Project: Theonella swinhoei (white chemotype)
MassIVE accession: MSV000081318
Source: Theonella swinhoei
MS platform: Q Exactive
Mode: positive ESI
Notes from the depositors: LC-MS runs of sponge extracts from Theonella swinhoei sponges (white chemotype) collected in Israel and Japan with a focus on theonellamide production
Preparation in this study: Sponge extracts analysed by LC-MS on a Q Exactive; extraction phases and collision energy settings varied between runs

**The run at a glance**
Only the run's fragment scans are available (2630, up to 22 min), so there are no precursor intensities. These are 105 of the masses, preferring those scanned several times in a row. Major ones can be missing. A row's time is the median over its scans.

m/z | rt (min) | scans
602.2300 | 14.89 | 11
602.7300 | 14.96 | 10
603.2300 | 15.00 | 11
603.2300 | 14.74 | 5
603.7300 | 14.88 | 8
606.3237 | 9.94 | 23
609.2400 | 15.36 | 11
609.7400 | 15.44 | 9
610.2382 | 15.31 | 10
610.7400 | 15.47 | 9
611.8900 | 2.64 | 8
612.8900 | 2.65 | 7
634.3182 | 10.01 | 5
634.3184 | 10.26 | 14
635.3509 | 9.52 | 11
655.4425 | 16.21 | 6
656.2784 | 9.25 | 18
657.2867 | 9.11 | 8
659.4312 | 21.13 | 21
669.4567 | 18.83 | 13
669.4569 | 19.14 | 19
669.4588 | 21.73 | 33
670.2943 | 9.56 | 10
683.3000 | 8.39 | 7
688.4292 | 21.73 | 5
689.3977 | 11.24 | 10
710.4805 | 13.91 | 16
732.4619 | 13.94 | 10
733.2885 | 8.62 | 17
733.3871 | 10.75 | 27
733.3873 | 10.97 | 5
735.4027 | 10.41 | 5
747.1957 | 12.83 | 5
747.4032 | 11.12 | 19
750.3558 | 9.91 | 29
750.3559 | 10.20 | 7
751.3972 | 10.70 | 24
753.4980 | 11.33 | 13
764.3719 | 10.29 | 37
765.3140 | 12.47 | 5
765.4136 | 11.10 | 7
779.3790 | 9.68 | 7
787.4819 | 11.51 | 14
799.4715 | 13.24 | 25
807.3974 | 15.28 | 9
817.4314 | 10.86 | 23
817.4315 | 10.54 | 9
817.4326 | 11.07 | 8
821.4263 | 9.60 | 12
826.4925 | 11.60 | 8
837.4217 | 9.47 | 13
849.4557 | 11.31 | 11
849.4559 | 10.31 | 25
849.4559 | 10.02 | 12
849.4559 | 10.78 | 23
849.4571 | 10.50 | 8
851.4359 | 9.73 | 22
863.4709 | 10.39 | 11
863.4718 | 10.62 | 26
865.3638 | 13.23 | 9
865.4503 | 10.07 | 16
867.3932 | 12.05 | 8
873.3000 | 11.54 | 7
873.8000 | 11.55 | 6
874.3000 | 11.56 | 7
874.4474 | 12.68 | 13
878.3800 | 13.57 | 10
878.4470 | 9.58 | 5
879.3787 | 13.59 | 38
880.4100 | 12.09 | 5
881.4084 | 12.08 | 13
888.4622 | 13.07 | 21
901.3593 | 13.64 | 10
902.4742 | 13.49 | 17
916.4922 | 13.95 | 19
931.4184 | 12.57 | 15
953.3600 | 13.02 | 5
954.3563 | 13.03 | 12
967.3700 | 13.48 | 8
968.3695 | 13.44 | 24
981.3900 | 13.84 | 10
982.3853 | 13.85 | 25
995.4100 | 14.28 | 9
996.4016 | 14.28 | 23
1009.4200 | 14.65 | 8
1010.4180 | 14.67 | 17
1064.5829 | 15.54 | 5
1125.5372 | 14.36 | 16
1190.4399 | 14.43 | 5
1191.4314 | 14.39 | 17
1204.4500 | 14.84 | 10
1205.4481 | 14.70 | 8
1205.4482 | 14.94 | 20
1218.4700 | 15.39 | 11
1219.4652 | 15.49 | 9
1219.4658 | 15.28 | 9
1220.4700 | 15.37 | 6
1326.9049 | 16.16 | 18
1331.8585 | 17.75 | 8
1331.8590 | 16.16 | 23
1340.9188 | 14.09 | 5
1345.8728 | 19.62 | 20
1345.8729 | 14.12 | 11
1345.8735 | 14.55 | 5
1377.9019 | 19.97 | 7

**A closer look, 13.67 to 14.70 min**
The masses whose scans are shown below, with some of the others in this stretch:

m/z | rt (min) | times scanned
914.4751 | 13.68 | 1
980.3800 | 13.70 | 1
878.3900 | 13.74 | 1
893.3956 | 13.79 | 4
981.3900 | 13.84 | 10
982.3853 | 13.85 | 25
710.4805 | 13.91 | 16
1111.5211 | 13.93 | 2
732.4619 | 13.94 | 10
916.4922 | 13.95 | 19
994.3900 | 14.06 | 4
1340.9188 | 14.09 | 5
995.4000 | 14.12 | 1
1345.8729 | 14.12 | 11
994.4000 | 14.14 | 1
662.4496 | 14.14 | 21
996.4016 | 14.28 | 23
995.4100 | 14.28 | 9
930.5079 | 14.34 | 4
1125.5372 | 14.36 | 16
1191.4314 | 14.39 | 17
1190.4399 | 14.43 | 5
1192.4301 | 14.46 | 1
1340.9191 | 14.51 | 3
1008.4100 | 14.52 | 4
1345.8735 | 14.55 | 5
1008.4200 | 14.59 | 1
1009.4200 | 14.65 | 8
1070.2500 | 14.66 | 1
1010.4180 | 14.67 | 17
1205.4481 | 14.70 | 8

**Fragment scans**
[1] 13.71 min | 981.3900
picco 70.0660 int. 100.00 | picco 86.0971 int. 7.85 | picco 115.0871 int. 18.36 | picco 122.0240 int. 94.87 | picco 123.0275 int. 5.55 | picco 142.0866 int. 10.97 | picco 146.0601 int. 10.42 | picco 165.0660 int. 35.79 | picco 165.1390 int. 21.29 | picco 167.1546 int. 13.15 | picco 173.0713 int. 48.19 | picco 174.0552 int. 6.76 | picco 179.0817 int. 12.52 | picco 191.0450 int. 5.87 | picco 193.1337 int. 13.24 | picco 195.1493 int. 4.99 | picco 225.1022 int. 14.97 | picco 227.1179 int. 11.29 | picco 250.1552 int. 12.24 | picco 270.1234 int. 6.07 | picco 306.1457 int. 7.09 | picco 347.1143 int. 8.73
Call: Small ions: 167.1546 C10H19N2+, 165.1390 C10H17N2+, 142.0866 C7H12NO2+, 115.0871 C5H11N2O+, 86.0971 C5H12N+, 70.0660 C4H8N+. No confident formula. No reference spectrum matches.

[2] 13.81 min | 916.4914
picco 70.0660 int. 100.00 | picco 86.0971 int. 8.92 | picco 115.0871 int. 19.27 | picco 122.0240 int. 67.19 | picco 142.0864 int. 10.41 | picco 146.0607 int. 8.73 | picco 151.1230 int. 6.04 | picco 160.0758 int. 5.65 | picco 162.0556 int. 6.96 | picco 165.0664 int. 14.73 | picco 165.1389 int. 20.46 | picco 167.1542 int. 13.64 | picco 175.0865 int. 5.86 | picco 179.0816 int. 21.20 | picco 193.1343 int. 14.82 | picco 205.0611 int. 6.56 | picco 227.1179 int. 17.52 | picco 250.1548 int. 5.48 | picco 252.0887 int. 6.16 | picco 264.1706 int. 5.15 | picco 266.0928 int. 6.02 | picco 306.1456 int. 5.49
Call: Best ion formula, uncertain: C47H66N9O10+. Estimated probability 0.64.
Peak assignments:
  70.0660 C4H8N+
  86.0971 C5H12N+
  115.0871 C5H11N2O+
  122.0240 C6H4NO2+
  142.0864 C7H12NO2+
  146.0607 C9H8NO+
  151.1230 C9H15N2+
  160.0758 C10H10NO+
  162.0556 C9H8NO2+
  165.0664 C8H9N2O2+
  165.1389 C10H17N2+
  167.1542 C10H19N2+
  175.0865 C10H11N2O+
  179.0816 C9H11N2O2+
  193.1343 C11H17N2O+
  205.0611 C10H9N2O3+
  227.1179 C14H15N2O+
  266.0928 C15H12N3O2+
  306.1456 C15H20N3O4+

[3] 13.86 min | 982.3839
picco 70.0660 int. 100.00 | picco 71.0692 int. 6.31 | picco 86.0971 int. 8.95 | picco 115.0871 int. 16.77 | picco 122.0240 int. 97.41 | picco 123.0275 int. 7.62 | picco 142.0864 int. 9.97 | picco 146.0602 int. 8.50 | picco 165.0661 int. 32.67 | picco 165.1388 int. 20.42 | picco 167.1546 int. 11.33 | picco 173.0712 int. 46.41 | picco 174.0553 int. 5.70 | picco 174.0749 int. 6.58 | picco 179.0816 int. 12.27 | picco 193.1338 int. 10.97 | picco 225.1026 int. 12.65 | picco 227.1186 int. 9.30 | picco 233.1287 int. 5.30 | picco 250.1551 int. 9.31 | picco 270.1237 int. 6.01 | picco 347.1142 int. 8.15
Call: Small ions: 167.1546 C10H19N2+, 165.1388 C10H17N2+, 115.0871 C5H11N2O+, 86.0971 C5H12N+, 70.0660 C4H8N+. No confident formula. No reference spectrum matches.

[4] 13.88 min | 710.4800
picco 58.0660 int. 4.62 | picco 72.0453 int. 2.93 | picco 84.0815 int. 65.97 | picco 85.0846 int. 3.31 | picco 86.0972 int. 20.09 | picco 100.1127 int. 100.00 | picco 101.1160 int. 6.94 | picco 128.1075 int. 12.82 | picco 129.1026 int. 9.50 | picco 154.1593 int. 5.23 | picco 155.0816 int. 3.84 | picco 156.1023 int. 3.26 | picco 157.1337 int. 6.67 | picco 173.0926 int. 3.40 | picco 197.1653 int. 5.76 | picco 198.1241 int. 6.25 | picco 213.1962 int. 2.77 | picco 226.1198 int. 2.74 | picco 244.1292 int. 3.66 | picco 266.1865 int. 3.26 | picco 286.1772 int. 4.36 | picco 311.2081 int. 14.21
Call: Ion formula C35H64N7O8+; adduct and structure open. Estimated probability 0.98.
Peak assignments:
  58.0660 C3H8N+
  84.0815 C5H10N+
  86.0972 C5H12N+
  100.1127 C6H14N+
  128.1075 C7H14NO+
  129.1026 C6H13N2O+
  154.1593 C10H20N+
  157.1337 C8H17N2O+
  197.1653 C11H21N2O+
  198.1241 C9H16N3O2+
  286.1772 C13H24N3O4+

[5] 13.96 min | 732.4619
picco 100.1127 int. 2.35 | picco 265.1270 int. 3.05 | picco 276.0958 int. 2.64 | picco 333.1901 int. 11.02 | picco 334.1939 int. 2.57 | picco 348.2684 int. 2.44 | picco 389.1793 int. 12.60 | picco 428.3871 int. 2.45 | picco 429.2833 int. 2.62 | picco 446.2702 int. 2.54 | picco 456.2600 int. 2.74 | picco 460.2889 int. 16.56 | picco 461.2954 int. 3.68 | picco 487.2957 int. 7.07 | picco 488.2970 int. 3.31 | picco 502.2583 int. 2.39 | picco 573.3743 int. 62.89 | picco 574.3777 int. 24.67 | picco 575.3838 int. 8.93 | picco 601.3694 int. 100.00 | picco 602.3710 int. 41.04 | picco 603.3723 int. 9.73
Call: C35H63N7NaO8+; most likely C35H63N7O8 as [M+Na]+. No structure assigned. This ion alone may not settle the call. Estimated probability 0.91.
Peak assignments:
  573.3743 C28H50N6NaO5+
  601.3694 C29H50N6NaO6+

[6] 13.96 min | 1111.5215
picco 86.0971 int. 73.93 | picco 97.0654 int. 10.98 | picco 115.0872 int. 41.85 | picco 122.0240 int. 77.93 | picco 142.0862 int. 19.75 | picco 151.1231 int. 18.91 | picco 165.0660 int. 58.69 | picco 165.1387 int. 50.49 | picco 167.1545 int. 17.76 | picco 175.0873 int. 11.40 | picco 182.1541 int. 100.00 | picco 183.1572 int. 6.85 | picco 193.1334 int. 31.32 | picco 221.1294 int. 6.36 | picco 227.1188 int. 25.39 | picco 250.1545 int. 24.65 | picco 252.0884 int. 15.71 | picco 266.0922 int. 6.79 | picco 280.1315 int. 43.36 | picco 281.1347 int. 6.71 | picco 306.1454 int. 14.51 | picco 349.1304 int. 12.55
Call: Small ions: 167.1545 C10H19N2+, 165.1387 C10H17N2+, 151.1231 C9H15N2+, 115.0872 C5H11N2O+, 97.0654 C6H9O+, 86.0971 C5H12N+. No confident formula. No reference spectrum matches.

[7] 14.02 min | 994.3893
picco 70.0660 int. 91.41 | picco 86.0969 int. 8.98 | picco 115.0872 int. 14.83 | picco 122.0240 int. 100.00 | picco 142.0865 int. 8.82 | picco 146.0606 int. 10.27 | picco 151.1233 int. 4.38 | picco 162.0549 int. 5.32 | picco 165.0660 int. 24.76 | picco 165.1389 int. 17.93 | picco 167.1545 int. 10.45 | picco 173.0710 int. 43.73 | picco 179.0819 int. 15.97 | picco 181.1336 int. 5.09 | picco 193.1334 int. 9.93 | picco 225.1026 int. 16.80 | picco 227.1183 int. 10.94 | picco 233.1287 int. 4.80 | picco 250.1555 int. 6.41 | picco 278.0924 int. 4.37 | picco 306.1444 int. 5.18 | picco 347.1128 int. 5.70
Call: Small ions: 167.1545 C10H19N2+, 165.1389 C10H17N2+, 115.0872 C5H11N2O+, 86.0969 C5H12N+, 70.0660 C4H8N+. No confident formula. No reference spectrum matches.

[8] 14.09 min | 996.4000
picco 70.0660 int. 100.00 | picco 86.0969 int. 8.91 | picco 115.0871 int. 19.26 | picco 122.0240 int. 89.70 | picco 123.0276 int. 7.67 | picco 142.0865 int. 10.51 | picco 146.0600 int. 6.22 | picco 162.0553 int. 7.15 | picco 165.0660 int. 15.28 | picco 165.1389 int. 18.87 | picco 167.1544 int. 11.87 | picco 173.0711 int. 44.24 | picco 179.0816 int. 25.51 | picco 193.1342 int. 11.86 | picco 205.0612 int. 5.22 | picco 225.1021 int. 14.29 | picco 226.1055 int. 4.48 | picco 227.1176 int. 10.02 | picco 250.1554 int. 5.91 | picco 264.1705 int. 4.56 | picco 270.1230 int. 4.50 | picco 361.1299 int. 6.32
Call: Small ions: 167.1544 C10H19N2+, 165.1389 C10H17N2+, 115.0871 C5H11N2O+, 86.0969 C5H12N+, 70.0660 C4H8N+. No confident formula. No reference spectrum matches.

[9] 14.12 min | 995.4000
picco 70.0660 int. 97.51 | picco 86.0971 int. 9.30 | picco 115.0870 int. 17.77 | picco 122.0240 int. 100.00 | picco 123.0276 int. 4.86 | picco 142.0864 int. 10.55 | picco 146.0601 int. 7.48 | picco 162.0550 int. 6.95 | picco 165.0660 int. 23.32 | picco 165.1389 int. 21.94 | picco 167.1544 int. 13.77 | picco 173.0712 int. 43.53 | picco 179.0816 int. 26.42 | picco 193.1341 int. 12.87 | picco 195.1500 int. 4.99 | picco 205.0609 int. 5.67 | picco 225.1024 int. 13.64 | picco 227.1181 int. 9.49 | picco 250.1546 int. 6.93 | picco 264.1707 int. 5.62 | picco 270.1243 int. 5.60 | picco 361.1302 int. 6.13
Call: Small ions: 167.1544 C10H19N2+, 165.1389 C10H17N2+, 115.0870 C5H11N2O+, 86.0971 C5H12N+, 70.0660 C4H8N+. No confident formula. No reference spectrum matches.

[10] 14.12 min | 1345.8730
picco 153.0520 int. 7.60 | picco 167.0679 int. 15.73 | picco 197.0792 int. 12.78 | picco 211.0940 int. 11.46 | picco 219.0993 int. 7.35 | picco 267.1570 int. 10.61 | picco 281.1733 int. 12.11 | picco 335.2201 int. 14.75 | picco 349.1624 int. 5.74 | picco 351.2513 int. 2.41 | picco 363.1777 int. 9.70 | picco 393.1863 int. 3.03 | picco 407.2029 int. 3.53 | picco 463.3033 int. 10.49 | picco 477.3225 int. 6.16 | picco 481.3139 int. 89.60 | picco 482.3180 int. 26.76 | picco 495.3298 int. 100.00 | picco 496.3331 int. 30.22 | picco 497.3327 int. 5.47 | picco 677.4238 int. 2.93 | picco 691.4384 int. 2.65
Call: C73H126NaO20+; most likely C73H126O20 as [M+Na]+. No structure assigned. Estimated probability 0.72.
Possible structures for C73H126O20 [M+Na]+ (probability):
  COC1CC(C)OC(CCC(C)C(O)C(C)C2OC(=O)C(C)=CCC(O)CC3C=CCC(CC(OC)C(C)C(O)CC(O)C(C)C(C(C)C(O)C(C)CCC4CC(OC)CC(C)O4)OC(=O)C(C)=CCC(O)CC4C=CCC(CC(OC)CC(O)CC(O)C2C)O4)O3)C1 0.16
  bistheonellide C, COC1CC(C)OC(CCC(C)C(O)C(C)C2OC(=O)C(C)=CCC(O)CC3C=CCC(CC(OC)C(C)C(O)CC(O)C(C)C(C(C)C(O)C(C)CCC4CC(OC)CC(C)O4)OC(=O)C(C)=CCC(O)CC4C=CCC(CC(O)C(C)C(O)CC(O)C2C)O4)O3)C1 0.05
  COC1CC(C)OC(CCC(C)C(O)C(C)C2CC(O)CC(O)C(C)C(OC)CC3CC=CC(CC(O)CC=C(C)C(=O)OC(C(C)C(O)C(C)CCC4CC(OC)CC(C)O4)C(C)C(O)CC(O)C(C)C(OC)CC4CC=CC(CC(O)CC=C(C)C(=O)O2)O4)O3)C1 (in silico) 0.04
  not listed 0.75
Peak assignments:
  153.0520 C6H10NaO3+
  167.0679 C7H12NaO3+
  197.0792 C8H14NaO4+
  211.0940 C9H16NaO4+
  219.0993 C11H16NaO3+
  267.1570 C13H24NaO4+
  281.1733 C14H26NaO4+
  335.2201 C18H32NaO4+
  349.1624 C17H26NaO6+
  363.1777 C18H28NaO6+

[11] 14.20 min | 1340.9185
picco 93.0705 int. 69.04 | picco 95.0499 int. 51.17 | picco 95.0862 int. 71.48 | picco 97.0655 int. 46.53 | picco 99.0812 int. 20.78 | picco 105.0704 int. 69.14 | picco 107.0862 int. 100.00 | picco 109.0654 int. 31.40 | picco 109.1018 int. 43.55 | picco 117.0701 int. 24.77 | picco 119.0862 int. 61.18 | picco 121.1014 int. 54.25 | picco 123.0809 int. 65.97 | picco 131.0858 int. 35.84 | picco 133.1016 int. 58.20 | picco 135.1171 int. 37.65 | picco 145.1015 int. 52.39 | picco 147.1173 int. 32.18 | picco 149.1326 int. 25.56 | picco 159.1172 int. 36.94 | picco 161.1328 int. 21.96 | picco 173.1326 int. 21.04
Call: Elutes with scan 10, and the two masses fit one molecule, C73H126O20, as [M+Na]+ there and [M+NH4]+ here. So this ion is probably C73H130NO20+.
Peak assignments:
  93.0705 C7H9+
  95.0499 C6H7O+
  95.0862 C7H11+
  97.0655 C6H9O+
  99.0812 C6H11O+
  105.0704 C8H9+
  107.0862 C8H11+
  109.0654 C7H9O+
  109.1018 C8H13+
  117.0701 C9H9+
  119.0862 C9H11+
  121.1014 C9H13+
  123.0809 C8H11O+
  131.0858 C10H11+
  133.1016 C10H13+
  135.1171 C10H15+
  145.1015 C11H13+
  147.1173 C11H15+
  149.1326 C11H17+
  159.1172 C12H15+
  161.1328 C12H17+
  173.1326 C13H17+

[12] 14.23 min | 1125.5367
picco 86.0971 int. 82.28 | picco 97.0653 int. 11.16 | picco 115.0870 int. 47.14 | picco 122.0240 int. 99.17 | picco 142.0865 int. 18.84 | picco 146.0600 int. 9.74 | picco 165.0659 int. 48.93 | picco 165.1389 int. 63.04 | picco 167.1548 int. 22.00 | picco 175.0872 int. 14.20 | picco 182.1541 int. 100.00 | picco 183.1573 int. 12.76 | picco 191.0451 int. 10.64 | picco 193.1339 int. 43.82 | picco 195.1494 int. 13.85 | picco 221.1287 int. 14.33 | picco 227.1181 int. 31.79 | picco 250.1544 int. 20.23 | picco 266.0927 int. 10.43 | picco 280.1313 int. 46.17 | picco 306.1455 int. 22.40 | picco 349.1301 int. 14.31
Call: Small ions: 167.1548 C10H19N2+, 165.1389 C10H17N2+, 115.0870 C5H11N2O+, 97.0653 C6H9O+, 86.0971 C5H12N+. No confident formula. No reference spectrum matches.

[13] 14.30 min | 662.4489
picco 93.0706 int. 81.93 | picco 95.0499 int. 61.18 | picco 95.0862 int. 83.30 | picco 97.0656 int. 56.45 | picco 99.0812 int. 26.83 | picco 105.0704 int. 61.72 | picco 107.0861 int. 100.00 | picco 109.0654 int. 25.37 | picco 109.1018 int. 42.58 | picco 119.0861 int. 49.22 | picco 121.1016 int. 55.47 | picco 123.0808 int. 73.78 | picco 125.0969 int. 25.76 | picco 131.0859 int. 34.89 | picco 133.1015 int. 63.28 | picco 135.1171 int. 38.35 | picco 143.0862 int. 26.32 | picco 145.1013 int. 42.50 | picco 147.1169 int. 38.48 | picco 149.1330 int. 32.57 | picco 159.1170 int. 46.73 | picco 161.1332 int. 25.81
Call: Small ions: 161.1332 C12H17+, 159.1170 C12H15+, 149.1330 C11H17+, 147.1169 C11H15+, 145.1013 C11H13+, 143.0862 C11H11+, 135.1171 C10H15+, 133.1015 C10H13+, 131.0859 C10H11+, 125.0969 C8H13O+, 123.0808 C8H11O+, 121.1016 C9H13+, 119.0861 C9H11+, 109.1018 C8H13+, 109.0654 C7H9O+, 107.0861 C8H11+, 105.0704 C8H9+, 99.0812 C6H11O+, 97.0656 C6H9O+, 95.0862 C7H11+, 95.0499 C6H7O+, 93.0706 C7H9+. Candidate ion formulas, none certain: C34H64NO11+ 0.25. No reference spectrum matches.

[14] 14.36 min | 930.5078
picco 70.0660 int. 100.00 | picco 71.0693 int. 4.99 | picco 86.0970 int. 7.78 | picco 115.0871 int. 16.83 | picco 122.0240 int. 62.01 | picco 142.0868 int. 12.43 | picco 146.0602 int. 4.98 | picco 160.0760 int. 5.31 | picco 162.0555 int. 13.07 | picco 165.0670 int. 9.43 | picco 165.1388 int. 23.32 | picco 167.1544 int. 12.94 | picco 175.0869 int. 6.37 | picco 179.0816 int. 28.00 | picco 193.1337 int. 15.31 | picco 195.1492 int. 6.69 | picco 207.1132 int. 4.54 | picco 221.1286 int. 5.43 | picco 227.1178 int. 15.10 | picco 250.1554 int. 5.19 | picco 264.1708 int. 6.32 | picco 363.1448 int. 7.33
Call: Small ions: 167.1544 C10H19N2+, 165.1388 C10H17N2+, 142.0868 C7H12NO2+, 115.0871 C5H11N2O+, 86.0970 C5H12N+, 70.0660 C4H8N+. No confident formula. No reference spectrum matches.

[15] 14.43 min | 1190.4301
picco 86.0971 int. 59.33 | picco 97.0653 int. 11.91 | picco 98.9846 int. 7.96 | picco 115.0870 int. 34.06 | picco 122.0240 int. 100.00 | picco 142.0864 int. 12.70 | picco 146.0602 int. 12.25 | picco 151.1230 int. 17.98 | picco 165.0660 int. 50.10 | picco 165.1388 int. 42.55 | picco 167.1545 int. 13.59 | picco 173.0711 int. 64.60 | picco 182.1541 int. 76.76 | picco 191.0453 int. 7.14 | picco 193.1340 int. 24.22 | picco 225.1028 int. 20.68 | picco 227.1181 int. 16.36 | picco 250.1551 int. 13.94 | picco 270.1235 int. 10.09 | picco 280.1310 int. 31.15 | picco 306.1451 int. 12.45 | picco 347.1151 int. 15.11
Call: Small ions: 167.1545 C10H19N2+, 165.1388 C10H17N2+, 151.1230 C9H15N2+, 115.0870 C5H11N2O+, 97.0653 C6H9O+, 86.0971 C5H12N+. No confident formula. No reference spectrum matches.

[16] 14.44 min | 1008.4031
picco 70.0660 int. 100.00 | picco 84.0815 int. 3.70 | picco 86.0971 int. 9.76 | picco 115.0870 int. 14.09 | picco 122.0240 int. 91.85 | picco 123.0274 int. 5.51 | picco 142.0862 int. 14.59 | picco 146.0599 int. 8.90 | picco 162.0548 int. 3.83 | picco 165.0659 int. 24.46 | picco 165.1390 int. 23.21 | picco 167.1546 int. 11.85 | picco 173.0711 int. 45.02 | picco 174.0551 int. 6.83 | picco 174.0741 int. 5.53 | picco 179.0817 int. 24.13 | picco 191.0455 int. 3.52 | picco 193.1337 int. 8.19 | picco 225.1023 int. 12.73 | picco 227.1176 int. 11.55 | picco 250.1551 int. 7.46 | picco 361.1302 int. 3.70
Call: Small ions: 167.1546 C10H19N2+, 165.1390 C10H17N2+, 115.0870 C5H11N2O+, 86.0971 C5H12N+, 70.0660 C4H8N+. No confident formula. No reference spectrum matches.

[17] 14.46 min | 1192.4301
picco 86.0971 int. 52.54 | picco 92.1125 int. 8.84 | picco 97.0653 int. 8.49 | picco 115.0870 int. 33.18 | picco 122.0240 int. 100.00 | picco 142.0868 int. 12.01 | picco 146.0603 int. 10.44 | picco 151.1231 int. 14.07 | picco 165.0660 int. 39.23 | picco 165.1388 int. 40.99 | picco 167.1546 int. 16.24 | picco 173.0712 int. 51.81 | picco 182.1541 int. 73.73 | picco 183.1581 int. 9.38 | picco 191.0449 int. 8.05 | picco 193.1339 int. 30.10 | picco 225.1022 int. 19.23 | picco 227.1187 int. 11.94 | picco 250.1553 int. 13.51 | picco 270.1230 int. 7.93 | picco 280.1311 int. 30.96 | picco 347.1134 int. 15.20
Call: Small ions: 167.1546 C10H19N2+, 165.1388 C10H17N2+, 151.1231 C9H15N2+, 142.0868 C7H12NO2+, 115.0870 C5H11N2O+, 97.0653 C6H9O+, 86.0971 C5H12N+. No confident formula. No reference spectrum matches.

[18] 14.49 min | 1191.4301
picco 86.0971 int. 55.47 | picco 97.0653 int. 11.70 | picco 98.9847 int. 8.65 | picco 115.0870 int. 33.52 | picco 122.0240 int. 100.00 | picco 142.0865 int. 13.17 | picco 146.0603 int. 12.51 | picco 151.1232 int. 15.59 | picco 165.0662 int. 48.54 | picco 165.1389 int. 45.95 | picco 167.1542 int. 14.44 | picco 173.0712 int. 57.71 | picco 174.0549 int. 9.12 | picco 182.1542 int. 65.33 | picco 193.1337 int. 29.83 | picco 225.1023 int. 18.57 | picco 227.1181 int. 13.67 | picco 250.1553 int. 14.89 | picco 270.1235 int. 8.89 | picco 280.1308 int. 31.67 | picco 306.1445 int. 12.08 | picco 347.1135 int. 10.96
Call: Small ions: 165.1389 C10H17N2+, 151.1232 C9H15N2+, 115.0870 C5H11N2O+, 97.0653 C6H9O+, 86.0971 C5H12N+. No confident formula. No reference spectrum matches.

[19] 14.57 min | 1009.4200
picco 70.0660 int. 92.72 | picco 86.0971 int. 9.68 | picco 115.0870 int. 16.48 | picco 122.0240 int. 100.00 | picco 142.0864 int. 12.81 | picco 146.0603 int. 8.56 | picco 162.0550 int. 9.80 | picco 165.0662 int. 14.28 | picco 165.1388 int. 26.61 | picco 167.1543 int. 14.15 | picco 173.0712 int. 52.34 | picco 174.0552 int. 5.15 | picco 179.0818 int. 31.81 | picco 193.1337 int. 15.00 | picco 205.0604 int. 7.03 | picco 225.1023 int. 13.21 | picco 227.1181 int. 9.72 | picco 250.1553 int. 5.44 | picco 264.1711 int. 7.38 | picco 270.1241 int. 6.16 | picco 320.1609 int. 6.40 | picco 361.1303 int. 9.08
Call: Small ions: 167.1543 C10H19N2+, 165.1388 C10H17N2+, 115.0870 C5H11N2O+, 86.0971 C5H12N+, 70.0660 C4H8N+. No confident formula. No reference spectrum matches.

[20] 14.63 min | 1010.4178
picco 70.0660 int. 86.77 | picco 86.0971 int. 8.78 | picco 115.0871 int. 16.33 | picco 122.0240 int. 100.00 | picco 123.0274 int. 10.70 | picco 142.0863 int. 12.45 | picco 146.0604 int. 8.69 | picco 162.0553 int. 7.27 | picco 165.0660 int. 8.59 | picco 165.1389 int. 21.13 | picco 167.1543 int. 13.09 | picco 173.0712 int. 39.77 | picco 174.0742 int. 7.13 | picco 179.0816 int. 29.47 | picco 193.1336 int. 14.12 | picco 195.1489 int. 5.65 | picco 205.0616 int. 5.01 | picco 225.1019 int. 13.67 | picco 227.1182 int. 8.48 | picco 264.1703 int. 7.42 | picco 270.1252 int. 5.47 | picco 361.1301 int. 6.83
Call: Small ions: 167.1543 C10H19N2+, 165.1389 C10H17N2+, 115.0871 C5H11N2O+, 86.0971 C5H12N+, 70.0660 C4H8N+. No confident formula. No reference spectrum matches.

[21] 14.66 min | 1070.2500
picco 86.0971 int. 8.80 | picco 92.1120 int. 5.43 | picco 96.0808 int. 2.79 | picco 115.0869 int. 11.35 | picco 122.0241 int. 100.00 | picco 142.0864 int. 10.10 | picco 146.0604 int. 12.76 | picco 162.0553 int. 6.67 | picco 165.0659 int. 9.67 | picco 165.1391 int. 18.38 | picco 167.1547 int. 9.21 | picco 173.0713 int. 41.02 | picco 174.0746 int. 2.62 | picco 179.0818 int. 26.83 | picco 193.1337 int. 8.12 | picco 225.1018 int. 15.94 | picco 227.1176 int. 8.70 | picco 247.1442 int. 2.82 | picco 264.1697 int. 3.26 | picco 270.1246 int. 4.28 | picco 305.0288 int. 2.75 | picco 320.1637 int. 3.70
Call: Small ions: 167.1547 C10H19N2+, 165.1391 C10H17N2+, 115.0869 C5H11N2O+, 86.0971 C5H12N+. No confident formula. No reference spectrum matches.

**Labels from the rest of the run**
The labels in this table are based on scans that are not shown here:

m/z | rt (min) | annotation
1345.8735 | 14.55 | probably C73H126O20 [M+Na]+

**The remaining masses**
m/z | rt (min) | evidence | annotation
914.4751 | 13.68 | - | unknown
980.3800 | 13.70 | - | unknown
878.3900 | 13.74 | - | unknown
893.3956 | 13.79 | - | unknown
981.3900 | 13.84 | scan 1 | unknown
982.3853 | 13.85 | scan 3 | unknown
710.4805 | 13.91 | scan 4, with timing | probably [M+H]+ of the molecule that gives 732.4619 (C35H63N7O8)
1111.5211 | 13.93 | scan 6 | unknown
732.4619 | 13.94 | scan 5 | probably C35H63N7O8 [M+Na]+
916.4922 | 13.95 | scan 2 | tentatively C47H66N9O10+
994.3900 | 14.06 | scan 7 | unknown
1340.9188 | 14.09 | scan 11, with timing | probably [M+NH4]+ of the molecule that gives 1345.8729 (C73H126O20)
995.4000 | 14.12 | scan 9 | unknown
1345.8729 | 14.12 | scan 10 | probably C73H126O20 [M+Na]+
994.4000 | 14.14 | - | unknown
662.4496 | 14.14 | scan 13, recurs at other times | unknown (perhaps background, or a peak's tail)
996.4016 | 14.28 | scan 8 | unknown
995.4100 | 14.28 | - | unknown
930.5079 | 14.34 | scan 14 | unknown
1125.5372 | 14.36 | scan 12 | unknown
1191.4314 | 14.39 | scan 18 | unknown
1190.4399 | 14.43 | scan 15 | unknown
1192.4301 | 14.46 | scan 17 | unknown
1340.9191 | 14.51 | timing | probably [M+NH4]+ of the molecule that gives 1345.8735 (C73H126O20)
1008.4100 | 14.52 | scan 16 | unknown
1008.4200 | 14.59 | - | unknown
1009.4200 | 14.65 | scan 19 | unknown
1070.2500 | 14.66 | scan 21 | unknown
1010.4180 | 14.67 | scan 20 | unknown
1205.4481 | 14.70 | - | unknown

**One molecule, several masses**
- At 13.94 min, 2 masses probably come from one molecule, C35H63N7O8: 732.4619 [M+Na]+ and 710.4805 [M+H]+.
- At 14.12 min, 2 masses probably come from one molecule, C73H126O20: 1345.8729 [M+Na]+ and 1340.9188 [M+NH4]+.
- At 14.55 min, 2 masses probably come from one molecule, C73H126O20: 1345.8735 [M+Na]+ and 1340.9191 [M+NH4]+.